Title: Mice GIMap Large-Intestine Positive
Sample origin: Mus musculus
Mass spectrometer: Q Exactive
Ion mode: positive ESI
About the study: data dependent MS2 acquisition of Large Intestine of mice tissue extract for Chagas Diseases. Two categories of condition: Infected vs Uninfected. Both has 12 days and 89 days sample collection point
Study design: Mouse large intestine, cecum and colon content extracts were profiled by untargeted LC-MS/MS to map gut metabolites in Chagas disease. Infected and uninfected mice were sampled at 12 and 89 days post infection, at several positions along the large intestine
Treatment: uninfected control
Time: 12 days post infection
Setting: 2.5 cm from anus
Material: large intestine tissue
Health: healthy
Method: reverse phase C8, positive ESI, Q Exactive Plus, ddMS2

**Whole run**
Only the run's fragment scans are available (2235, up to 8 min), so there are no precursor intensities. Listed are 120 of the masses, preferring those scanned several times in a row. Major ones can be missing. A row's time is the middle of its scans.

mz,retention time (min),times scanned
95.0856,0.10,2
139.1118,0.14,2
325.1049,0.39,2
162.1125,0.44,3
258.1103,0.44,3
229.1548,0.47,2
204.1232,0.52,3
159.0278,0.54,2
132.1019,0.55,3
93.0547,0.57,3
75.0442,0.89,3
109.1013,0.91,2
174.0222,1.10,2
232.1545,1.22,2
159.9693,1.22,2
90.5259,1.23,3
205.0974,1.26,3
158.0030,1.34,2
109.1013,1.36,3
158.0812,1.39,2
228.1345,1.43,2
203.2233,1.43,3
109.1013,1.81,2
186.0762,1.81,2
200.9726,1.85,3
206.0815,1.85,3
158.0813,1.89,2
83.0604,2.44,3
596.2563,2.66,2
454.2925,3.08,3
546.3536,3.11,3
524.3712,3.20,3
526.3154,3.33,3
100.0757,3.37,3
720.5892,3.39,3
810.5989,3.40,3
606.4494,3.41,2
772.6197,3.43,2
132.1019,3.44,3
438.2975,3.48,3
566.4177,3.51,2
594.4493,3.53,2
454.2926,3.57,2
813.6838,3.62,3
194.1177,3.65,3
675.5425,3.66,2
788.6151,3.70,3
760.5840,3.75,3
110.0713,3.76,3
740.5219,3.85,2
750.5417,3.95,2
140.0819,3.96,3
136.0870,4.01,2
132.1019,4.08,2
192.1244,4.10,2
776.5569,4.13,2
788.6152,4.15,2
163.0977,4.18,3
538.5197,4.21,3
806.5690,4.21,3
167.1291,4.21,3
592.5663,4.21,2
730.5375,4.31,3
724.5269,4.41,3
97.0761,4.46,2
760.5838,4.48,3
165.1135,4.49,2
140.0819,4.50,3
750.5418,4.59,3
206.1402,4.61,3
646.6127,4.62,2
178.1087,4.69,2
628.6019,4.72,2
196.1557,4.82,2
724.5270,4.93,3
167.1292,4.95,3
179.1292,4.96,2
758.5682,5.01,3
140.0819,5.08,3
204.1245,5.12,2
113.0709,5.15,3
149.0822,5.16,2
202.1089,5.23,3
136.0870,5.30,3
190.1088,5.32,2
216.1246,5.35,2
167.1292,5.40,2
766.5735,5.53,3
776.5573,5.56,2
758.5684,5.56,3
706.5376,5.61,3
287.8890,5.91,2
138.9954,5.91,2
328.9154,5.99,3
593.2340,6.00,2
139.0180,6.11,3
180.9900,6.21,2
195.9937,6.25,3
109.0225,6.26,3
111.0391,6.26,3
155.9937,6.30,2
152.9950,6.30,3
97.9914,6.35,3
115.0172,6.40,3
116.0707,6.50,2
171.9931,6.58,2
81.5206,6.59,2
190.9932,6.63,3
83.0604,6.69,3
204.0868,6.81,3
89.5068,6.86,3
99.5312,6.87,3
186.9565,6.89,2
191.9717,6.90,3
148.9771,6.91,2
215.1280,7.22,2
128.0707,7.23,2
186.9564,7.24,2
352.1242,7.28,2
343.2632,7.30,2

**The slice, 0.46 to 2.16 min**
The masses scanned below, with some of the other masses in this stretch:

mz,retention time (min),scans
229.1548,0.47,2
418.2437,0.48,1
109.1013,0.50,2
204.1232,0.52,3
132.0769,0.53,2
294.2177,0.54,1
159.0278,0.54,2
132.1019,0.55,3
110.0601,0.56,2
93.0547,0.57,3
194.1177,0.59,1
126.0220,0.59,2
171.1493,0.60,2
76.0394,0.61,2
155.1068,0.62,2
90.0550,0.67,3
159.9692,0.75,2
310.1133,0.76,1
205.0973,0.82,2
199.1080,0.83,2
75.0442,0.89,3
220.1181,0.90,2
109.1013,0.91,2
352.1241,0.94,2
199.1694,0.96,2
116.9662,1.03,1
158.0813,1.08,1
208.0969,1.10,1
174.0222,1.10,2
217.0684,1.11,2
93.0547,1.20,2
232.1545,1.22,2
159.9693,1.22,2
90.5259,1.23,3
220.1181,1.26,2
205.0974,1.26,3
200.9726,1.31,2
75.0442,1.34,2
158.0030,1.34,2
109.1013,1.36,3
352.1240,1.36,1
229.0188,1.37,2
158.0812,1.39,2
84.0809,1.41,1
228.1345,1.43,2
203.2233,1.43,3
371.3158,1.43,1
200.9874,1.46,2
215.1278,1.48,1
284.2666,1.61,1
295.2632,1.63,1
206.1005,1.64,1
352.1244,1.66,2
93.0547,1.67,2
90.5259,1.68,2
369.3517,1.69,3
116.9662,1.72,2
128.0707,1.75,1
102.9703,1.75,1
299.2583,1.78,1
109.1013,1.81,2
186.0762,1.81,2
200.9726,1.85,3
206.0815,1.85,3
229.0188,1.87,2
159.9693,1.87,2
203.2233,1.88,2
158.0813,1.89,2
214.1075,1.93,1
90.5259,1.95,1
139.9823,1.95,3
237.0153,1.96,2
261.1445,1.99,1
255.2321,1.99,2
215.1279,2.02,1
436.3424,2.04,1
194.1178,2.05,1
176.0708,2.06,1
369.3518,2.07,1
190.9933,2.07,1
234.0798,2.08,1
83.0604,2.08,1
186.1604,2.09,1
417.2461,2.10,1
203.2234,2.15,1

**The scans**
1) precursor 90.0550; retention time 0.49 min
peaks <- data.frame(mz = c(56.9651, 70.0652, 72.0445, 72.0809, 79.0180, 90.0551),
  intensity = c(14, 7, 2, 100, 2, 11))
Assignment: Ion formula C3H8NO2+; adduct and structure open. Possibly formed in the source. Some main peaks are unassigned, so the spectrum may be mixed.

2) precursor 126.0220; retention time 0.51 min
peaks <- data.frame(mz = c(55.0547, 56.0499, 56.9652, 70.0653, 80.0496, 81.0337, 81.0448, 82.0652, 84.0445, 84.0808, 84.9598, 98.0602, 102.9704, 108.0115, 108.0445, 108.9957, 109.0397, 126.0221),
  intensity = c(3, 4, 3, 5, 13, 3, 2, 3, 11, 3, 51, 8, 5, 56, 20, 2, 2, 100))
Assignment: Likely Taurine, NCCS(=O)(=O)O (C2H7NO3S, [M+H]+).

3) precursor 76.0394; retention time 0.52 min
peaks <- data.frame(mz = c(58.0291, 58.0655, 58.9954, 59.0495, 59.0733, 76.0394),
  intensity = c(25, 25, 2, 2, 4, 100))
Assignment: C2H6NO2+; most likely C2H5NO2 as [M+H]+. No structure assigned.

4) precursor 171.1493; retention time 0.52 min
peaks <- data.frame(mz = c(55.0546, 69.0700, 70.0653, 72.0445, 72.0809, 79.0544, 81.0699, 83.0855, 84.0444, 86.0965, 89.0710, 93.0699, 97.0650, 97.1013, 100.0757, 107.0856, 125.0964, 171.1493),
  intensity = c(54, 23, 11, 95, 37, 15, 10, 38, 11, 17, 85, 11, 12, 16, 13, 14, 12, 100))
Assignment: C9H19N2O+; most likely C9H18N2O as [M+H]+. No structure assigned. Confidence 0.90.
Possible structures for C9H18N2O [M+H]+ (probability): 3-Cyclohexyl-1,1-dimethylurea, CN(C)C(=O)NC1CCCCC1, p=0.19 | not listed, p=0.81
Assigned peaks: 171.1493: C9H19N2O+ precursor | 125.0964: C8H13O+ loss of CH6N2 | 107.0856: C8H11+ | 100.0757: C5H10NO+ loss of C4H9N | 97.1013: C7H13+ loss of C2H6N2O | 97.0650: C6H9O+ loss of C3H10N2 | 93.0699: C7H9+ | 89.0710: C3H9N2O+ loss of C6H10 | 86.0965: C5H12N+ loss of C4H7NO | 84.0444: C4H6NO+ loss of C5H13N | 83.0855: C6H11+ loss of C3H8N2O | 81.0699: C6H9+ loss of C3H10N2O | 79.0544: C6H7+ | 72.0809: C4H10N+ loss of C5H9NO | 72.0445: C3H6NO+ loss of C6H13N | 70.0653: C4H8N+ | 69.0700: C5H9+ | 55.0546: C4H7+

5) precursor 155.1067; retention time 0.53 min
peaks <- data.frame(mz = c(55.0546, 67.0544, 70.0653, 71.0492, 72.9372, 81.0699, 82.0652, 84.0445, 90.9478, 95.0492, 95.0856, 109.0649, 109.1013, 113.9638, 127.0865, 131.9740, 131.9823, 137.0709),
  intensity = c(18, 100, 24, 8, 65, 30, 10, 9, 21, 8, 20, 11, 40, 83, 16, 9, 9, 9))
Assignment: Neutral losses: CH2O2 to 109.1013, C2H6O to 109.0649, C2H4O2 to 95.0856. By mass alone: 127.0865 C6H11N2O+, 109.1013 C8H13+, 109.0649 C7H9O+, 95.0856 C7H11+, 95.0492 C6H7O+, 84.0445 C4H6NO+, 82.0652 C5H8N+, 81.0699 C6H9+, 71.0492 C4H7O+, 67.0544 C5H7+, 55.0546 C4H7+.

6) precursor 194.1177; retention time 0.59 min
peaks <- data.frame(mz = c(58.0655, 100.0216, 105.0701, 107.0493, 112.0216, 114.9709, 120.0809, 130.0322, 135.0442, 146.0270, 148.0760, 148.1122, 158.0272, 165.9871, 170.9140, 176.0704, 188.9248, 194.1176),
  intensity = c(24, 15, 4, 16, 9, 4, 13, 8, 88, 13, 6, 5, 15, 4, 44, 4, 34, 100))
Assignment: C11H16NO2+; most likely C11H15NO2 as [M+H]+. No structure assigned. Confidence 0.79.
Assigned peaks: 194.1176: C11H16NO2+ precursor | 148.1122: C10H14N+ loss of CH2O2 | 148.0760: C9H10NO+ loss of C2H6O | 135.0442: C8H7O2+ loss of C3H9N | 120.0809: C8H10N+ loss of C3H6O2 | 107.0493: C7H7O+ loss of C4H9NO | 105.0701: C8H9+ loss of C3H7NO2 | 58.0655: C3H8N+

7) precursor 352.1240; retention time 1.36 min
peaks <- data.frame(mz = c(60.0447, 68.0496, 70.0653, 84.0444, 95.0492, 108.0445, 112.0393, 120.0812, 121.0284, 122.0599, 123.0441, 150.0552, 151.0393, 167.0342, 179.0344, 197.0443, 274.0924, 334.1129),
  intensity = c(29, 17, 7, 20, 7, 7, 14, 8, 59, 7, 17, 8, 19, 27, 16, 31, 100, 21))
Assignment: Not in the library, but it fragments like Aceneuramic acid (CC(=O)NC(C(O)CC(=O)C(=O)O)C(O)C(O)C(O)CO) offset by +42.0106 = +C2H2O. That gives C13H21NO10 ([M+H]+). Treat the relationship as a lead only.
Assigned peaks: 334.1129: C13H20NO9+ loss of H2O | 274.0924: C11H16NO7+ loss of C2H6O3 | 179.0344: C9H7O4+ | 167.0342: C8H7O4+ | 151.0393: C8H7O3+ | 150.0552: C8H8NO2+ | 123.0441: C7H7O2+ | 122.0599: C7H8NO+ | 121.0284: C7H5O2+ | 112.0393: C5H6NO2+ | 108.0445: C6H6NO+ | 95.0492: C6H7O+ | 84.0444: C4H6NO+ | 68.0496: C4H6N+ | 60.0447: C2H6NO+

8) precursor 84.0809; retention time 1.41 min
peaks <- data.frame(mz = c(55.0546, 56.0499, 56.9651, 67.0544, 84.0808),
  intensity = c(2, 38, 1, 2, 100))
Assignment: Ion formula C5H10N+; adduct and structure open. Possibly formed in the source. Confidence 1.00.
Assigned peaks: 84.0808: C5H10N+ precursor | 56.0499: C3H6N+ loss of C2H4 | 55.0546: C4H7+ loss of CH3N

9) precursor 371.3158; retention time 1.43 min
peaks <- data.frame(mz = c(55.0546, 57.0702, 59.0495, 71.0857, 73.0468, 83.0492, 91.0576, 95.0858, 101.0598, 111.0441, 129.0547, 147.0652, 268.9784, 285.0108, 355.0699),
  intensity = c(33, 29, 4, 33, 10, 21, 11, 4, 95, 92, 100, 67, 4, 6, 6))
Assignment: Neutral formula C22H42O4 ([M+H]+); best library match Di(2-ethylhexyl) adipate, SMILES CCCCC(CC)COC(=O)CCCCC(=O)OCC(CC)CCCC. Compound class: Fatty Acyls.
Assigned peaks: 147.0652: C6H11O4+ | 129.0547: C6H9O3+ | 111.0441: C6H7O2+ | 101.0598: C5H9O2+ | 83.0492: C5H7O+ | 71.0857: C5H11+ | 57.0702: C4H9+ | 55.0546: C4H7+

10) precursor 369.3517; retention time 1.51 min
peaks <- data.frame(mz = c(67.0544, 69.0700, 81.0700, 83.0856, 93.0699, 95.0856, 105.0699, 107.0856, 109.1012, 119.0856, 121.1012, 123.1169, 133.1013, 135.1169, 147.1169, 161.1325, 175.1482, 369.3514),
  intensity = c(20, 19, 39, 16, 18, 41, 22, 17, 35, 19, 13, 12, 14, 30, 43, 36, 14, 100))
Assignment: Ion formula C27H45+; adduct and structure open. Confidence 1.00. Likely class: Steroids and steroid derivatives.
Assigned peaks: 369.3514: C27H45+ precursor | 175.1482: C13H19+ | 161.1325: C12H17+ | 147.1169: C11H15+ | 135.1169: C10H15+ | 133.1013: C10H13+ | 123.1169: C9H15+ | 121.1012: C9H13+ | 119.0856: C9H11+ | 109.1012: C8H13+ | 107.0856: C8H11+ | 105.0699: C8H9+ | 95.0856: C7H11+ | 93.0699: C7H9+ | 83.0856: C6H11+ | 81.0700: C6H9+ | 69.0700: C5H9+ | 67.0544: C5H7+

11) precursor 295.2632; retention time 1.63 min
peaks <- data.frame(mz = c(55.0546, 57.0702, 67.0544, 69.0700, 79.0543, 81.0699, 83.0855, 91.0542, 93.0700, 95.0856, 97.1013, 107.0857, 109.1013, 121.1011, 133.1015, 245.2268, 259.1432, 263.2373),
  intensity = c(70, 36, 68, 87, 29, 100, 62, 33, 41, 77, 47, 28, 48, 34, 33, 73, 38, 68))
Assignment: Lipid FA 18:1;O methyl ester (C19H36O3, [M+H-H2O]+), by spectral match. The places of the oxygens and of any double bond are not determined. (fatty acid ester).
Assigned peaks: 263.2373: C18H31O+ loss of CH4O | 245.2268: C18H29+ | 133.1015: C10H13+ | 121.1011: C9H13+ | 109.1013: C8H13+ | 107.0857: C8H11+ | 97.1013: C7H13+ | 95.0856: C7H11+ | 93.0700: C7H9+ | 91.0542: C7H7+ | 83.0855: C6H11+ | 81.0699: C6H9+ | 79.0543: C6H7+ | 69.0700: C5H9+ | 67.0544: C5H7+ | 57.0702: C4H9+ | 55.0546: C4H7+

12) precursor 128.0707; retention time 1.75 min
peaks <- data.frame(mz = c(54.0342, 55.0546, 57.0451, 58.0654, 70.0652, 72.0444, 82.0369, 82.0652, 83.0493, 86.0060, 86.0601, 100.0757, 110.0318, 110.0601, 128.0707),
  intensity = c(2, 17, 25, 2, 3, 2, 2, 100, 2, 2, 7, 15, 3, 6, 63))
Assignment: Ion formula C6H10NO2+; adduct and structure open. Confidence 1.00.
Assigned peaks: 128.0707: C6H10NO2+ precursor | 110.0601: C6H8NO+ loss of H2O | 100.0757: C5H10NO+ loss of CO | 86.0601: C4H8NO+ loss of C2H2O | 82.0652: C5H8N+ loss of CH2O2 | 55.0546: C4H7+ loss of C2H3NO2

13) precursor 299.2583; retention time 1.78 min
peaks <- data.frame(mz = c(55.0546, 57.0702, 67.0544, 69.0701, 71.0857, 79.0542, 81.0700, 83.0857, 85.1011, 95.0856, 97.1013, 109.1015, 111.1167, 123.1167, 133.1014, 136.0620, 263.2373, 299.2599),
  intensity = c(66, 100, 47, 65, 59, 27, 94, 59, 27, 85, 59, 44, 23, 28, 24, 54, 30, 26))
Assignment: Ion formula C18H35O3+; adduct and structure open. Confidence 1.00. Likely class: Fatty Acyls.
Assigned peaks: 299.2599: C18H35O3+ precursor | 263.2373: C18H31O+ loss of 2 H2O | 133.1014: C10H13+ | 123.1167: C9H15+ | 111.1167: C8H15+ | 109.1015: C8H13+ | 97.1013: C7H13+ | 95.0856: C7H11+ | 85.1011: C6H13+ | 83.0857: C6H11+ | 81.0700: C6H9+ | 79.0542: C6H7+ | 71.0857: C5H11+ | 69.0701: C5H9+ | 67.0544: C5H7+ | 57.0702: C4H9+ | 55.0546: C4H7+

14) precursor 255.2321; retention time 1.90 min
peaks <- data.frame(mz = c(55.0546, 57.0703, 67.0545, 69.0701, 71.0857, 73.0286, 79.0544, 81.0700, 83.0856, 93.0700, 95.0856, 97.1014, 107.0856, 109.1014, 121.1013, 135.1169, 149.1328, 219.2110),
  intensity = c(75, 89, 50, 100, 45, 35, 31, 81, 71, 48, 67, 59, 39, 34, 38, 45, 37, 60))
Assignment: Ion formula C16H31O2+; adduct and structure open. Confidence 1.00.
Assigned peaks: 219.2110: C16H27+ loss of 2 H2O | 135.1169: C10H15+ | 121.1013: C9H13+ | 109.1014: C8H13+ | 107.0856: C8H11+ | 97.1014: C7H13+ | 95.0856: C7H11+ | 93.0700: C7H9+ | 83.0856: C6H11+ | 81.0700: C6H9+ | 79.0544: C6H7+ | 73.0286: C3H5O2+ | 71.0857: C5H11+ | 69.0701: C5H9+ | 67.0545: C5H7+ | 57.0703: C4H9+ | 55.0546: C4H7+

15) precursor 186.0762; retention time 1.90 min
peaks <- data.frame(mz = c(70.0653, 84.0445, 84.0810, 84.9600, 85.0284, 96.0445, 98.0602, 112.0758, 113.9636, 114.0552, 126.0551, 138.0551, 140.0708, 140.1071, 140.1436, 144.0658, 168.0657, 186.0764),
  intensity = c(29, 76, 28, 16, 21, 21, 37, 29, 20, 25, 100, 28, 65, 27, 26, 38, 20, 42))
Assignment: Ion formula C8H12NO4+; adduct and structure open. Confidence 1.00.
Possible structures (probability): CC(=O)NC1C2OCC(O2)C(O)C1O as [M+H-H2O]+, p=0.08 | N-Acetyl-D-Mannosamine, CC(=O)NC(C=O)C(O)C(O)C(O)CO as [M+H-2H2O]+, p=0.03 | not listed, p=0.89
Assigned peaks: 186.0764: C8H12NO4+ precursor | 168.0657: C8H10NO3+ loss of H2O | 144.0658: C6H10NO3+ loss of C2H2O | 140.0708: C7H10NO2+ loss of CH2O2 | 138.0551: C7H8NO2+ loss of CH4O2 | 126.0551: C6H8NO2+ loss of C2H4O2 | 114.0552: C5H8NO2+ loss of C3H4O2 | 112.0758: C6H10NO+ loss of C2H2O3 | 98.0602: C5H8NO+ loss of C3H4O3 | 96.0445: C5H6NO+ loss of C3H6O3 | 85.0284: C4H5O2+ | 84.0810: C5H10N+ | 84.0445: C4H6NO+ | 70.0653: C4H8N+

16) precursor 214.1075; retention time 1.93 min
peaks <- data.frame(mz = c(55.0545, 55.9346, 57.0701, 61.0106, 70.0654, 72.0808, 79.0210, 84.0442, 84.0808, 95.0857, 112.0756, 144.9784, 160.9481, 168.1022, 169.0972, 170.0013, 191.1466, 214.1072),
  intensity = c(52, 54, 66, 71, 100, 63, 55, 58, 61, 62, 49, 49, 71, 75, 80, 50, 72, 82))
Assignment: Ion formula C10H16NO4+; adduct and structure open. Confidence 0.97.
Possible structures for C10H15NO4 [M+H]+ (probability): kainic acid, C=C(C)C1CNC(C(=O)O)C1CC(=O)O, p=0.18 | not listed, p=0.82
Assigned peaks: 214.1072: C10H16NO4+ precursor | 168.1022: C9H14NO2+ loss of CH2O2 | 112.0756: C6H10NO+ | 95.0857: C7H11+ | 84.0808: C5H10N+ | 84.0442: C4H6NO+ | 72.0808: C4H10N+ | 70.0654: C4H8N+ | 57.0701: C4H9+ | 55.0545: C4H7+

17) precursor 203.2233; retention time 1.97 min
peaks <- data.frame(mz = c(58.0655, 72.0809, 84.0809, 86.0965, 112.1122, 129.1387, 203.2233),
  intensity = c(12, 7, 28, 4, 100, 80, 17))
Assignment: [M+H]+ of Spermine (C10H26N4); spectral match. NCCCNCCCCNCCCN.
Assigned peaks: 203.2233: C10H27N4+ precursor | 129.1387: C7H17N2+ loss of C3H10N2 | 84.0809: C5H10N+ | 72.0809: C4H10N+ | 58.0655: C3H8N+

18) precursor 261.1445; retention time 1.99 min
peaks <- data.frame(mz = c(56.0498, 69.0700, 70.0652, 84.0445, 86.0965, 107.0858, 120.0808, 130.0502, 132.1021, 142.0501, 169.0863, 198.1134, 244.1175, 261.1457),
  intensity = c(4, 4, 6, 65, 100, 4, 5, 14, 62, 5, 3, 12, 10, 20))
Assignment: gamma-Glutamylleucine, C11H20N2O5, [M+H]+, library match (level 2). SMILES CC(C)CC(N=C(O)CCC(N)C(=O)O)C(=O)O Isomers are not excluded.
Assigned peaks: 261.1457: C11H21N2O5+ precursor | 244.1175: C11H18NO5+ loss of NH3 | 198.1134: C10H16NO3+ loss of CH5NO2 | 169.0863: C9H13O3+ loss of C2H8N2O2 | 142.0501: C6H8NO3+ | 132.1021: C6H14NO2+ | 130.0502: C5H8NO3+ | 86.0965: C5H12N+ | 84.0445: C4H6NO+ | 56.0498: C3H6N+

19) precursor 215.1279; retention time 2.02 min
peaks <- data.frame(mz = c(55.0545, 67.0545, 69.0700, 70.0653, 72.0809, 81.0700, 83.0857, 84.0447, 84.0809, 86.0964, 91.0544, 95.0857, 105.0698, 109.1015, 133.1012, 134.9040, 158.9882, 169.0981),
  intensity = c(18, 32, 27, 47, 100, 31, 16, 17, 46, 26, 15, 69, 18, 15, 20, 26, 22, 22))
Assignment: Neutral losses: C5H8O4 to 83.0857, C6H10O4 to 69.0700. By mass alone: 109.1015 C8H13+, 95.0857 C7H11+, 86.0964 C5H12N+, 84.0809 C5H10N+, 83.0857 C6H11+, 81.0700 C6H9+, 72.0809 C4H10N+, 70.0653 C4H8N+, 69.0700 C5H9+, 67.0545 C5H7+, 55.0545 C4H7+.

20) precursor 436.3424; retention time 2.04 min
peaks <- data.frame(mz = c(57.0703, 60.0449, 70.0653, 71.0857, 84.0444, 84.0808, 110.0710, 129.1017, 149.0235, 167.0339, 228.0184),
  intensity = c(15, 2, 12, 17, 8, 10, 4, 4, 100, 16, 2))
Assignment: C26H46NO4+; most likely C26H42O4 as [M+NH4]+. No structure assigned. Confidence 0.99. Likely class: Benzene and substituted derivatives.
Assigned peaks: 167.0339: C8H7O4+ | 149.0235: C8H5O3+ | 71.0857: C5H11+ | 57.0703: C4H9+

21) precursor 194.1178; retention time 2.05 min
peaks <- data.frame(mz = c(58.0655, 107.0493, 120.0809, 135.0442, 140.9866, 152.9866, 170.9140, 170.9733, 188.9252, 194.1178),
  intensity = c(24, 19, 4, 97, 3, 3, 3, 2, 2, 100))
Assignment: [M]+ of C11H16NO2; best candidate, uncertain: (4-carboxyphenyl)methyl-trimethylazanium, C[N+](C)(C)Cc1ccc(C(=O)O)cc1. Confidence 0.56.
Possible structures for C11H16NO2 [M]+ (probability): (4-carboxyphenyl)methyl-trimethylazanium, C[N+](C)(C)Cc1ccc(C(=O)O)cc1, p=0.56 | (3-carboxyphenyl)methyl-trimethylazanium, C[N+](C)(C)Cc1cccc(C(=O)O)c1, p=0.06 | not listed, p=0.38
Assigned peaks: 194.1178: C11H16NO2+ precursor | 135.0442: C8H7O2+ loss of C3H9N | 107.0493: C7H7O+ loss of C4H9NO | 58.0655: C3H8N+

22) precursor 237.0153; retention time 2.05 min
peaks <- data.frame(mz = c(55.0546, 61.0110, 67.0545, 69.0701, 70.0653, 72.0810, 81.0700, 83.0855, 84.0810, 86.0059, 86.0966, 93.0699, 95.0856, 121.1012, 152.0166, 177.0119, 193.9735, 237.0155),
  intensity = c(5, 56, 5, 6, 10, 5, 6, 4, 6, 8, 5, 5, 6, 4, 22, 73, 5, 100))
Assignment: [M+H]+ of C10H8N2OS2; best candidate, uncertain: 2-(4,5-dihydro-1,3-thiazol-2-yl)-1,3-benzothiazol-6-ol, Oc1ccc2nc(C3=NCCS3)sc2c1. Confidence 0.51. Likely class: Benzothiazoles.
Possible structures for C10H8N2OS2 [M+H]+ (probability): 2-(4,5-dihydro-1,3-thiazol-2-yl)-1,3-benzothiazol-6-ol, Oc1ccc2nc(C3=NCCS3)sc2c1, p=0.51 | 2-(4,5-dihydro-1,3-thiazol-2-yl)-1,2-benzothiazol-3-one, O=c1c2ccccc2sn1C1=NCCS1, p=0.04 | 2-(4,5-dihydro-1,3-thiazol-2-yl)-1,3-benzothiazol-4-ol, Oc1cccc2sc(C3=NCCS3)nc12, p=0.04 | not listed, p=0.41
Assigned peaks: 237.0155: C10H9N2OS2+ precursor | 177.0119: C8H5N2OS+ loss of C2H4S | 152.0166: C7H6NOS+ loss of C3H3NS | 86.0059: C3H4NS+ | 61.0110: C2H5S+

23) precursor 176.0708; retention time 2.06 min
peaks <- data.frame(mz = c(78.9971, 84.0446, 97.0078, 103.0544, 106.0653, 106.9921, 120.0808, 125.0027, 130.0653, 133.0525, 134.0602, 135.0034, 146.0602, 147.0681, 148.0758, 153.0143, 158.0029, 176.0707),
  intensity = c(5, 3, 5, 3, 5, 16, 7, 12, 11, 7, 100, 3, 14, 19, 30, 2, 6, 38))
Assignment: Ion formula C10H10NO2+; adduct and structure open. Confidence 1.00. Likely class: Indoles and derivatives.
Assigned peaks: 176.0707: C10H10NO2+ precursor | 148.0758: C9H10NO+ loss of CO | 147.0681: C9H9NO+• | 146.0602: C9H8NO+ loss of CH2O | 134.0602: C8H8NO+ loss of C2H2O | 130.0653: C9H8N+ loss of CH2O2 | 120.0808: C8H10N+ loss of C2O2 | 106.0653: C7H8N+ loss of C3H2O2

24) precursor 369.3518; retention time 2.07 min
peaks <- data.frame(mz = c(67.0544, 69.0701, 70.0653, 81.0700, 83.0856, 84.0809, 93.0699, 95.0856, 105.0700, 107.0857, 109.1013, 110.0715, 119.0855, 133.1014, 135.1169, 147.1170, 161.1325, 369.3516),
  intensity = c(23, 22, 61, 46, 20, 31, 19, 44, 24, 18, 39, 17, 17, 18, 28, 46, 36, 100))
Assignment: By mass alone: 161.1325 C12H17+, 147.1170 C11H15+, 135.1169 C10H15+, 133.1014 C10H13+, 119.0855 C9H11+, 110.0715 C5H8N3+, 109.1013 C8H13+, 107.0857 C8H11+, 105.0700 C8H9+, 95.0856 C7H11+, 93.0699 C7H9+, 84.0809 C5H10N+, 83.0856 C6H11+, 81.0700 C6H9+, 70.0653 C4H8N+, 69.0701 C5H9+, 67.0544 C5H7+.

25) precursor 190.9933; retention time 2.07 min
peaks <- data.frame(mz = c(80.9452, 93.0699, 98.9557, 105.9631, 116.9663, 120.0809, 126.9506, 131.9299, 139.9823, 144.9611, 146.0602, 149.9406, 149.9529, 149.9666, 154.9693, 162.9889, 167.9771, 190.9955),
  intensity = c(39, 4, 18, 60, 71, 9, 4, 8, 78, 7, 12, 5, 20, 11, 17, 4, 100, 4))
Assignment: Likely inorganic or metal-containing ion. Confidence 0.80.

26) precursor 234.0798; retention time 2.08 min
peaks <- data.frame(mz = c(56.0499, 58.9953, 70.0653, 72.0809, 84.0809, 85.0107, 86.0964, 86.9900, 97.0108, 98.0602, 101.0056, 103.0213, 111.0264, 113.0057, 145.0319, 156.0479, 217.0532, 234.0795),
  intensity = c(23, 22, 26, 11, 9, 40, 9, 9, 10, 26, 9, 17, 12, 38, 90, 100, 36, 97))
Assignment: Ion formula C9H16NO4S+; adduct and structure open. Confidence 0.98. Likely class: Carboxylic acids and derivatives.
Assigned peaks: 234.0795: C9H16NO4S+ precursor | 217.0532: C9H13O4S+ loss of NH3 | 156.0479: C7H10NOS+ loss of C2H6O3 | 145.0319: C6H9O2S+ loss of C3H7NO2 | 113.0057: C5H5OS+ | 111.0264: C6H7S+ | 103.0213: C4H7OS+ | 101.0056: C4H5OS+ | 98.0602: C5H8NO+ | 97.0108: C5H5S+ | 86.9900: C3H3OS+ | 86.0964: C5H12N+ | 85.0107: C4H5S+ | 84.0809: C5H10N+ | 72.0809: C4H10N+ | 70.0653: C4H8N+ | 58.9953: C2H3S+ | 56.0499: C3H6N+

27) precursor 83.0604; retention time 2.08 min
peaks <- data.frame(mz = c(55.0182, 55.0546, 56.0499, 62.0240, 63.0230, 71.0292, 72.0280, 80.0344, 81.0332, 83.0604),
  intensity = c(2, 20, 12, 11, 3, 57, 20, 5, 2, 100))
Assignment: Ion formula C4H7N2+; adduct and structure open. A better scan would help confirm this.

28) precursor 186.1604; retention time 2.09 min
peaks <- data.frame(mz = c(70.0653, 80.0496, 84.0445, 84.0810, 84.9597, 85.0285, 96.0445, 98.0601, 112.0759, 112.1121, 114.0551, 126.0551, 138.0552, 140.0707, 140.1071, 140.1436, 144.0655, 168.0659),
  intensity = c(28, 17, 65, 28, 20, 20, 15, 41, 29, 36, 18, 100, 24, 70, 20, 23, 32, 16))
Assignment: Ion formula probably C9H20N3O+. Another ion of the same compound would help confirm this.

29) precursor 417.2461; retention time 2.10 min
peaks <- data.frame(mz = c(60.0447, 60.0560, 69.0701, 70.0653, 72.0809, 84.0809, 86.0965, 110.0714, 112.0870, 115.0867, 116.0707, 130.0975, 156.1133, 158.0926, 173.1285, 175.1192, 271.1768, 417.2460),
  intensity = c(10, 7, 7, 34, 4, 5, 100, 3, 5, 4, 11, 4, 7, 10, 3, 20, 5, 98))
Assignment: C17H33N6O6+; most likely C17H32N6O6 as [M+H]+. No structure assigned. Confidence 1.00. Likely class: Polypeptides.
Assigned peaks: 417.2460: C17H33N6O6+ precursor | 271.1768: C12H23N4O3+ | 175.1192: C6H15N4O2+ | 158.0926: C6H12N3O2+ | 156.1133: C7H14N3O+ | 116.0707: C5H10NO2+ | 115.0867: C5H11N2O+ | 112.0870: C5H10N3+ | 86.0965: C5H12N+ | 84.0809: C5H10N+ | 72.0809: C4H10N+ | 70.0653: C4H8N+ | 69.0701: C5H9+ | 60.0447: C2H6NO+

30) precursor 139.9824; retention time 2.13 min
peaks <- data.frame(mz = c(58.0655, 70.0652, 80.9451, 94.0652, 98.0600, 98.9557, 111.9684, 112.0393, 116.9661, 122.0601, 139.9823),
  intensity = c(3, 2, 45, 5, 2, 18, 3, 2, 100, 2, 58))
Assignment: Likely inorganic or metal-containing ion. Confidence 0.80.

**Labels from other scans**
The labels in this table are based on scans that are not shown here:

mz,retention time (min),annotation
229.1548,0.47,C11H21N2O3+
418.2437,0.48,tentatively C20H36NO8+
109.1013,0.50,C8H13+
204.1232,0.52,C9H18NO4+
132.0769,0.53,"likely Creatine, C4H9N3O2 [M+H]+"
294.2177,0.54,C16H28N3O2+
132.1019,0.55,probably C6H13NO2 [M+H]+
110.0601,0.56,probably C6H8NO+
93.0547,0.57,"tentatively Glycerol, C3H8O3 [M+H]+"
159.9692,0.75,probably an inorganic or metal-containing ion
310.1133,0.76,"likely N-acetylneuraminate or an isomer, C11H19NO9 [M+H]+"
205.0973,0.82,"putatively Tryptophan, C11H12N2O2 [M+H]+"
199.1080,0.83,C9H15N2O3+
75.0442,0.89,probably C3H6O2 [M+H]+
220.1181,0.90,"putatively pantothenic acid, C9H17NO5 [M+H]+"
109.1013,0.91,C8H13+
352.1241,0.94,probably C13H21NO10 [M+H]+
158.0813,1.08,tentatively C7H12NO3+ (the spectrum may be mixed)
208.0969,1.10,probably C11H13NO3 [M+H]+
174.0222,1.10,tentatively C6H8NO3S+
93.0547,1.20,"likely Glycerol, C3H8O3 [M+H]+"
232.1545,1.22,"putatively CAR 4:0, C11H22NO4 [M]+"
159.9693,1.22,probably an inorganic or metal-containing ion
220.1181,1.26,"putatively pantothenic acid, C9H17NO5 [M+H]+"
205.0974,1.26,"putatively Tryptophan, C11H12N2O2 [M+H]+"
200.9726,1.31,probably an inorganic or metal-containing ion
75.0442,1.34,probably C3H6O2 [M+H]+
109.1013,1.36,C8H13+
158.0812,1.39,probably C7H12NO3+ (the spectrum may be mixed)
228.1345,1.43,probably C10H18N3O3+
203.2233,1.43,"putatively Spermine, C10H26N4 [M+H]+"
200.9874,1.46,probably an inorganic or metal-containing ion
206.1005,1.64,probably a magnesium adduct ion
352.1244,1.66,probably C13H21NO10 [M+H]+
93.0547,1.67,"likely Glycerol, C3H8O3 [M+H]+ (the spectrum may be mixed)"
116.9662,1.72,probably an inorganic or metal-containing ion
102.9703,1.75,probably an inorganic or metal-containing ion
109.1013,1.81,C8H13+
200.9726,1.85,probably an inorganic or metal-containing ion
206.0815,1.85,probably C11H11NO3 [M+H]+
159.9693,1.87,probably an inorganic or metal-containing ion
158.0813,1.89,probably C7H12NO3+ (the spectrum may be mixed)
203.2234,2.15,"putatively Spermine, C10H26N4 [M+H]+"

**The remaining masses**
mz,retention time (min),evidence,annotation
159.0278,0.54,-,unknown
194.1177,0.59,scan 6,probably C11H15NO2 [M+H]+
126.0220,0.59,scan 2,"likely Taurine, C2H7NO3S [M+H]+"
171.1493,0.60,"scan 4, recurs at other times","probably C9H18N2O [M+H]+ (perhaps background, or a peak's tail)"
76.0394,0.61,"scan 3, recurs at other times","probably C2H5NO2 [M+H]+ (perhaps background, or a peak's tail)"
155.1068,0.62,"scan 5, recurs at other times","unknown (perhaps background, or a peak's tail)"
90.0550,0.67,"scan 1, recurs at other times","probably C3H8NO2+ (the spectrum may be mixed) (perhaps background, or a peak's tail)"
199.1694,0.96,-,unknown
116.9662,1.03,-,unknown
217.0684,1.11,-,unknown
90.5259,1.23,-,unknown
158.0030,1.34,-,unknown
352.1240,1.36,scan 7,probably C13H21NO10 [M+H]+
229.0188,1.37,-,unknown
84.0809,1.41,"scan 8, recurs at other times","C5H10N+ (perhaps background, or a peak's tail)"
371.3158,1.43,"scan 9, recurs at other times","putatively Di(2-ethylhexyl) adipate, C22H42O4 [M+H]+, usually a lab contaminant (perhaps background, or a peak's tail)"
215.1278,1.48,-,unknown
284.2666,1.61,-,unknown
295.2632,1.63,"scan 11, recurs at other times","putatively FA 18:1;O methyl ester, C19H36O3 [M+H-H2O]+ (perhaps background, or a peak's tail)"
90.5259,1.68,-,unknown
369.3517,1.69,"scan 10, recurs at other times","C27H45+ (perhaps background, or a peak's tail)"
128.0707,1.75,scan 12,C6H10NO2+
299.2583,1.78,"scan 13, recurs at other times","C18H35O3+ (perhaps background, or a peak's tail)"
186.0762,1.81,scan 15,C8H12NO4+
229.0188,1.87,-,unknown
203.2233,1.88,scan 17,"putatively Spermine, C10H26N4 [M+H]+"
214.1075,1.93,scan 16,C10H16NO4+
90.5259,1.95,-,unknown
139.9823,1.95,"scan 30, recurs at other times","probably an inorganic or metal-containing ion (perhaps background, or a peak's tail)"
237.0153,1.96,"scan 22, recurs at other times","tentatively 2-(4,5-dihydro-1,3-thiazol-2-yl)-1,3-benzothiazol-6-ol, C10H8N2OS2 [M+H]+ (perhaps background, or a peak's tail)"
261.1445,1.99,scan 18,"putatively gamma-Glutamylleucine or an isomer, C11H20N2O5 [M+H]+"
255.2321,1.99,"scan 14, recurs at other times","C16H31O2+ (perhaps background, or a peak's tail)"
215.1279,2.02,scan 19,unknown
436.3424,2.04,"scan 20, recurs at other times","probably C26H42O4 [M+NH4]+ (perhaps background, or a peak's tail)"
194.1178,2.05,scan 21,"tentatively (4-carboxyphenyl)methyl-trimethylazanium, C11H16NO2 [M]+, usually a lab contaminant"
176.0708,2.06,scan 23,C10H10NO2+
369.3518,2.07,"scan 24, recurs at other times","unknown (perhaps background, or a peak's tail)"
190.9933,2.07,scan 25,probably an inorganic or metal-containing ion
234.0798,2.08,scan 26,C9H16NO4S+
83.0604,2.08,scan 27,probably C4H7N2+
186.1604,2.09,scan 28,tentatively C9H20N3O+
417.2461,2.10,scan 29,probably C17H32N6O6 [M+H]+